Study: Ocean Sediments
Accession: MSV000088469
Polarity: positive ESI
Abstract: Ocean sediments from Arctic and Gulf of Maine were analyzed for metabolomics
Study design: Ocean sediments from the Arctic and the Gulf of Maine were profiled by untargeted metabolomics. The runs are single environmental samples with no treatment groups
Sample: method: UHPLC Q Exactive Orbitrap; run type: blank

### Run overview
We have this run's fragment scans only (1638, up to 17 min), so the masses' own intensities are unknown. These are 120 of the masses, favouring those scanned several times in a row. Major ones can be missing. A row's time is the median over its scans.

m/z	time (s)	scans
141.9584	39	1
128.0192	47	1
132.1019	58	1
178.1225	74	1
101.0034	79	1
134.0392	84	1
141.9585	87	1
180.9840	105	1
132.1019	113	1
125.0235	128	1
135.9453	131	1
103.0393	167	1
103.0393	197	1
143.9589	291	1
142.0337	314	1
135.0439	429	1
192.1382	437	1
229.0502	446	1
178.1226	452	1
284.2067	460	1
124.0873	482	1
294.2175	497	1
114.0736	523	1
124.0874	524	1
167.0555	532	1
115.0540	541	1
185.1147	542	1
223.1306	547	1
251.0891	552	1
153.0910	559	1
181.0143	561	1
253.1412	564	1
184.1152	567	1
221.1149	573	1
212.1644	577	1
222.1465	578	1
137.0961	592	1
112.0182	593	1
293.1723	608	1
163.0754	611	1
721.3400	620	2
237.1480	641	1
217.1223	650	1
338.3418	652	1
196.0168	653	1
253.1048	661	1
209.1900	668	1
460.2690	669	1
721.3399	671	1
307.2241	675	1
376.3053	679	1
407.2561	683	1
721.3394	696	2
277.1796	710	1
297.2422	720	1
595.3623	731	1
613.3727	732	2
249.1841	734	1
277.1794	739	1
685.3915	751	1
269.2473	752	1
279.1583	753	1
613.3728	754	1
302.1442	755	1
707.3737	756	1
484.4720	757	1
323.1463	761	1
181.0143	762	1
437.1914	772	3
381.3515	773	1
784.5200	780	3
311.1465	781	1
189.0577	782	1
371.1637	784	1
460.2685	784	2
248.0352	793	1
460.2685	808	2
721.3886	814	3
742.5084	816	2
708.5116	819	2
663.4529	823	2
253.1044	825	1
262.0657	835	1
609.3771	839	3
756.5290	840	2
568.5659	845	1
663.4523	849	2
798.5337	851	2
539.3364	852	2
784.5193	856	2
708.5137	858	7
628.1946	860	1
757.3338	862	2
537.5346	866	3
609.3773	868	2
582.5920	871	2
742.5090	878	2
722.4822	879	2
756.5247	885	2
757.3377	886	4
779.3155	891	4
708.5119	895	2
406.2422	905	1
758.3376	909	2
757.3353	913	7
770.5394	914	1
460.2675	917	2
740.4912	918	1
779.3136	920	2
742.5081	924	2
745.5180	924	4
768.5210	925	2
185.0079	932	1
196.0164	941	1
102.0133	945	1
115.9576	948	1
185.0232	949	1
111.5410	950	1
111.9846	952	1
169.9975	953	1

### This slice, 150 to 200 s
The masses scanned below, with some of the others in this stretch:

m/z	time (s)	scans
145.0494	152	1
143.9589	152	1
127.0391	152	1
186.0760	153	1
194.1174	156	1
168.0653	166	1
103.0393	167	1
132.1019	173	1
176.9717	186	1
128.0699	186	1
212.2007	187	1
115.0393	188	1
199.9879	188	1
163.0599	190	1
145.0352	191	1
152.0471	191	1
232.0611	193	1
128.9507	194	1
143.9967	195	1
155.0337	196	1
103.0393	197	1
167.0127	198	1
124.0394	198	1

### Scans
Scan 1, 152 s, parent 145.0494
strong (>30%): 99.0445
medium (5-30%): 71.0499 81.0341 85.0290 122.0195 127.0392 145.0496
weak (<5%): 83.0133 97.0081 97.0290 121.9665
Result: Ion formula C6H9O4+; adduct and structure open. (p = 1.00).
Peak assignments:
- 145.0496 precursor
- 127.0392 C6H7O3+ loss of H2O
- 99.0445 C5H7O2+ loss of CH2O2
- 85.0290 C4H5O2+ loss of C2H4O2
- 81.0341 C5H5O+ loss of CH2O2 + H2O
- 71.0499 C4H7O+ loss of C2H2O3

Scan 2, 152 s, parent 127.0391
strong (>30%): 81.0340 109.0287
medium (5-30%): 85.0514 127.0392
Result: Ion formula C6H7O3+; adduct and structure open. (p = 1.00).
Peak assignments:
- 127.0392 precursor
- 109.0287 C6H5O2+ loss of H2O
- 81.0340 C5H5O+ loss of CH2O2

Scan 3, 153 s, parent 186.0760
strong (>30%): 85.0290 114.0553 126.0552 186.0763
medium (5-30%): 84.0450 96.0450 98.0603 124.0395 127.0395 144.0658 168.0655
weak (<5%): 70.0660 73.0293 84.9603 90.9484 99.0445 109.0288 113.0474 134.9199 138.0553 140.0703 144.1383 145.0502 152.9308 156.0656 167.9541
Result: Ion formula C8H12NO4+; adduct and structure open. (p = 1.00).
Peak assignments:
- 186.0763 precursor
- 168.0655 C8H10NO3+ loss of H2O
- 144.0658 C6H10NO3+ loss of C2H2O
- 138.0553 C7H8NO2+ loss of CH4O2
- 127.0395 C6H7O3+ loss of C2H5NO
- 126.0552 C6H8NO2+ loss of C2H4O2
- 124.0395 C6H6NO2+ loss of C2H6O2
- 114.0553 C5H8NO2+ loss of C3H4O2
- 98.0603 C5H8NO+ loss of C3H4O3
- 96.0450 C5H6NO+ loss of C3H6O3
- 85.0290 C4H5O2+ loss of C4H7NO2
- 84.0450 C4H6NO+ loss of C4H6O3

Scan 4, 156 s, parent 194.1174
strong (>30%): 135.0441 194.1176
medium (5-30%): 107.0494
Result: Ion formula C11H16NO2+; adduct and structure open. (p = 0.99).
Peak assignments:
- 194.1176 precursor
- 135.0441 C8H7O2+ loss of C3H9N
- 107.0494 C7H7O+ loss of C4H9NO

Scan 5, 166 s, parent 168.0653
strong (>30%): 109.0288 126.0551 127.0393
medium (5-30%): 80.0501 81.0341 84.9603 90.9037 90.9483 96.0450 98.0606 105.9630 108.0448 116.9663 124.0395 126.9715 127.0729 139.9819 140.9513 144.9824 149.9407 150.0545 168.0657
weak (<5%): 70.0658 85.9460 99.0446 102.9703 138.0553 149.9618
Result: Ion formula C8H10NO3+; adduct and structure open. (p = 0.99).
Peak assignments:
- 168.0657 precursor
- 150.0545 C8H8NO2+ loss of H2O
- 138.0553 C7H8NO2+ loss of CH2O
- 127.0393 C6H7O3+ loss of C2H3N
- 126.0551 C6H8NO2+ loss of C2H2O
- 124.0395 C6H6NO2+ loss of C2H4O
- 109.0288 C6H5O2+ loss of C2H5NO
- 108.0448 C6H6NO+ loss of C2H4O2
- 99.0446 C5H7O2+ loss of C3H3NO
- 98.0606 C5H8NO+ loss of C3H2O2
- 96.0450 C5H6NO+ loss of C3H4O2
- 81.0341 C5H5O+ loss of C3H5NO2
- 80.0501 C5H6N+ loss of C3H4O3
- 70.0658 C4H8N+ loss of C4H2O3

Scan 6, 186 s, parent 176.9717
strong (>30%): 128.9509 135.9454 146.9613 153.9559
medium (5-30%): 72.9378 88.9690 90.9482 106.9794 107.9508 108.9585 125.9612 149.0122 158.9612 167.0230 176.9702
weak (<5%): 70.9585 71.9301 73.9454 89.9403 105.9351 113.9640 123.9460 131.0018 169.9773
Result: Reads as inorganic or metal-containing ion. (p = 0.80)

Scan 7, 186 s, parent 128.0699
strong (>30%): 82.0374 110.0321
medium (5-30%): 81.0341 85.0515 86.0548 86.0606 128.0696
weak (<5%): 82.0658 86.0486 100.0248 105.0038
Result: Mass differences fit C2H2O to 86.0606. Low-mass fragments fit 86.0606 C4H8NO+, 81.0341 C5H5O+.

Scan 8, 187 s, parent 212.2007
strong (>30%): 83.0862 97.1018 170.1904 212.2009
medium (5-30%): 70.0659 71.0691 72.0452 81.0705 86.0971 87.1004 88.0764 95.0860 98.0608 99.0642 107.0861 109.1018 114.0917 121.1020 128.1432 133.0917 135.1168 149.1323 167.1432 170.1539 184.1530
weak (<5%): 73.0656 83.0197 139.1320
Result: Ion C13H26NO+, likely [M+H]+ of C13H25NO; structure open. (p = 0.81).
Peak assignments:
- 212.2009 precursor
- 170.1904 C11H24N+ loss of C2H2O
- 170.1539 C10H20NO+ loss of C3H6
- 167.1432 C11H19O+ loss of C2H7N
- 149.1323 C11H17+
- 135.1168 C10H15+
- 128.1432 C8H18N+ loss of C5H8O
- 114.0917 C6H12NO+ loss of C7H14
- 109.1018 C8H13+ loss of C5H13NO
- 107.0861 C8H11+
- 98.0608 C5H8NO+ loss of C8H18
- 97.1018 C7H13+ loss of C6H13NO
- 95.0860 C7H11+ loss of C6H15NO
- 88.0764 C4H10NO+ loss of C9H16
- 86.0971 C5H12N+ loss of C8H14O
- 83.0862 C6H11+ loss of C7H15NO
- 81.0705 C6H9+ loss of C7H17NO
- 73.0656 C4H9O+ loss of C9H17N
- 72.0452 C3H6NO+ loss of C10H20
- 70.0659 C4H8N+ loss of C9H18O
Ranked candidates for C13H25NO [M+H]+:
- 0.13 N-undec-10-enylacetamide, C=CCCCCCCCCCNC(C)=O
- 0.87 not listed

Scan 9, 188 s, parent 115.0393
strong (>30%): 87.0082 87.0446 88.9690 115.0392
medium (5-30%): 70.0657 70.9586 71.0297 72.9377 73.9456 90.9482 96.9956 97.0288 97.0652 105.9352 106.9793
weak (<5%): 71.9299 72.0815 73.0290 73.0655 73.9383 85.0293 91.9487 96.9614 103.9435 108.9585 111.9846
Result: Best ion formula, uncertain: C5H7O3+. This spectrum alone may not be enough to confirm it. (p = 0.59).
Peak assignments:
- 115.0392 precursor
- 97.0288 C5H5O2+ loss of H2O
- 87.0446 C4H7O2+ loss of CO
- 87.0082 C3H3O3+ loss of C2H4
- 73.0290 C3H5O2+ loss of C2H2O

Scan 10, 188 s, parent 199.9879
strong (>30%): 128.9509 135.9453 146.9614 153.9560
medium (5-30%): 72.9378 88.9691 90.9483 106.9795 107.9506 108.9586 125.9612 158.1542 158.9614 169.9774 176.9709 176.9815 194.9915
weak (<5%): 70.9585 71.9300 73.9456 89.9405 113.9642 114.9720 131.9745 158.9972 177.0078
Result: Reads as inorganic or metal-containing ion. (p = 0.80)

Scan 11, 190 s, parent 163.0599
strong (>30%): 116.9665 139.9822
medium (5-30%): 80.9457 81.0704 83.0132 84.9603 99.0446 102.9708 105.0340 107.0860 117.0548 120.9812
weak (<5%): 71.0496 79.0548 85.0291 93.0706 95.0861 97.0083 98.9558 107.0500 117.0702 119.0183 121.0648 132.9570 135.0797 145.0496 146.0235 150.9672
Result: Best ion formula, uncertain: C6H11O5+. Some main peaks are unassigned, so the spectrum may be mixed.

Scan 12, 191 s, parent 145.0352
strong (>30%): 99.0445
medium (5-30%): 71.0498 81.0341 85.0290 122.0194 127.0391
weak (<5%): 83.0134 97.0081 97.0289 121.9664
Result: No annotation.

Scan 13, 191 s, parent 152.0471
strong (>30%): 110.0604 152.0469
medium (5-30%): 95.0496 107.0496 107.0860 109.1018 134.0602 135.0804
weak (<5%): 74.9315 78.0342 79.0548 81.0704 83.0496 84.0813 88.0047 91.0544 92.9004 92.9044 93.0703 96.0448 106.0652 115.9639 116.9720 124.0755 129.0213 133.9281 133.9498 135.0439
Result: Low-mass fragments fit 107.0496 C7H7O+, 95.0496 C6H7O+, 91.0544 C7H7+, 84.0813 C5H10N+, 83.0496 C5H7O+, 79.0548 C6H7+, 78.0342 C5H4N+.

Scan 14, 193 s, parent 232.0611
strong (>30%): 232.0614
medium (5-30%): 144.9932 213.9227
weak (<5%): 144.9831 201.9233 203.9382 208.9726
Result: 3[N-Morpholino]propane sulfonic acid, O=S(=O)(O)CCCN1CCOCC1 or a close isomer (C7H15NO4S, [M+Na]+).

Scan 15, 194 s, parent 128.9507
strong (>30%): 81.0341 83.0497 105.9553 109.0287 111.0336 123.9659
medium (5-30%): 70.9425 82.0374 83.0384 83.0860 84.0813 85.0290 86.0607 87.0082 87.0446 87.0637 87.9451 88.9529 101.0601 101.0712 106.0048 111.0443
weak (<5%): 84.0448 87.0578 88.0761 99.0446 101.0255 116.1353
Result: No annotation.

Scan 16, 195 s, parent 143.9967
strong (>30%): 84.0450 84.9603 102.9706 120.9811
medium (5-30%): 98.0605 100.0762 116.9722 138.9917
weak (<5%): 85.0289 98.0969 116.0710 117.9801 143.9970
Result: Not annotated.

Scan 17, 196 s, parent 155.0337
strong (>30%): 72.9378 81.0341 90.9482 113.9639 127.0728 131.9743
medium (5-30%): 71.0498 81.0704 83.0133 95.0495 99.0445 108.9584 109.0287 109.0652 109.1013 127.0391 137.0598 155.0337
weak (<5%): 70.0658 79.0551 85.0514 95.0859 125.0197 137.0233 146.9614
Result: Ion formula C7H7O4+; adduct and structure open. This scan alone may not settle the call. Some main peaks are unassigned, so the spectrum may be mixed.

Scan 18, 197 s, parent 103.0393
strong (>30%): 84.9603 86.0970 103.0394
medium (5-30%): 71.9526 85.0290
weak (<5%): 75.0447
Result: Mass differences fit H2O to 85.0290. Low-mass fragments fit 85.0290 C4H5O2+.

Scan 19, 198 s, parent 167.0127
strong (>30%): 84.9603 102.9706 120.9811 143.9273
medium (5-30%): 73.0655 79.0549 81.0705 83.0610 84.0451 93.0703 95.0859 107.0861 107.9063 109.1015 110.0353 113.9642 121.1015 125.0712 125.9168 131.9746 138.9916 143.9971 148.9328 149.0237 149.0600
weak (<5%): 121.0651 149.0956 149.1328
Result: Unknown.

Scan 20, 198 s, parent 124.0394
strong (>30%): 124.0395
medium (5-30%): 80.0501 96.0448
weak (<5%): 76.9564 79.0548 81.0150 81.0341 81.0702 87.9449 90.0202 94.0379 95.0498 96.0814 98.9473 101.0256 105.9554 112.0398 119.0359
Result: Ion C6H6NO2+, likely [M+H]+ of C6H5NO2; structure open. (p = 0.79).
Peak assignments:
- 124.0395 precursor
- 96.0448 C5H6NO+ loss of CO
- 81.0341 C5H5O+ loss of HNCO
- 80.0501 C5H6N+ loss of CO2
Ranked candidates for C6H5NO2 [M+H]+:
- 0.20 nicotinic acid, O=C(O)c1cccnc1
- 0.05 Isonicotinic acid, O=C(O)c1ccncc1
- 0.05 1,4-dihydrofuro[3,4-b]pyrrol-6-one, O=C1OCc2cc[nH]c21
- 0.70 not listed

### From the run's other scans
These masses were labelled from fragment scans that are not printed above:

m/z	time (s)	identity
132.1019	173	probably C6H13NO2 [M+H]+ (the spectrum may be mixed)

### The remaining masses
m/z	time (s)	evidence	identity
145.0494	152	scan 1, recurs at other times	C6H9O4+ (perhaps background, or a peak's tail)
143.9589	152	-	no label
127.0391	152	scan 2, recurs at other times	C6H7O3+ (perhaps background, or a peak's tail)
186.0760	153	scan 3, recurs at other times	C8H12NO4+ (perhaps background, or a peak's tail)
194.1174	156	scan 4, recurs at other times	C11H16NO2+ (perhaps background, or a peak's tail)
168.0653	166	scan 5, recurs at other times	C8H10NO3+ (perhaps background, or a peak's tail)
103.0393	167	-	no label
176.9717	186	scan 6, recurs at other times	probably an inorganic or metal-containing ion (perhaps background, or a peak's tail)
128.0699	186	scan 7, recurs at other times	no label (perhaps background, or a peak's tail)
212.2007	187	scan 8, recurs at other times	probably C13H25NO [M+H]+ (perhaps background, or a peak's tail)
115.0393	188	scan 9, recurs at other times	tentatively C5H7O3+ (perhaps background, or a peak's tail)
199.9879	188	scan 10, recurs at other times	probably an inorganic or metal-containing ion (perhaps background, or a peak's tail)
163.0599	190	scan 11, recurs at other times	tentatively C6H11O5+ (the spectrum may be mixed) (perhaps background, or a peak's tail)
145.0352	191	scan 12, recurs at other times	no label (perhaps background, or a peak's tail)
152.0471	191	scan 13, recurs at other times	no label (perhaps background, or a peak's tail)
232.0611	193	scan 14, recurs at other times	likely 3[N-Morpholino]propane sulfonic acid or an isomer, C7H15NO4S [M+Na]+, usually a lab contaminant (perhaps background, or a peak's tail)
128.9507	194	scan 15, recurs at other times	no label (perhaps background, or a peak's tail)
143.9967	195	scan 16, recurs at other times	no label (perhaps background, or a peak's tail)
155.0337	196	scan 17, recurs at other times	probably C7H7O4+ (the spectrum may be mixed) (perhaps background, or a peak's tail)
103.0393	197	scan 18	no label
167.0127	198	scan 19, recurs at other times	no label (perhaps background, or a peak's tail)
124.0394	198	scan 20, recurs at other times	probably C6H5NO2 [M+H]+ (perhaps background, or a peak's tail)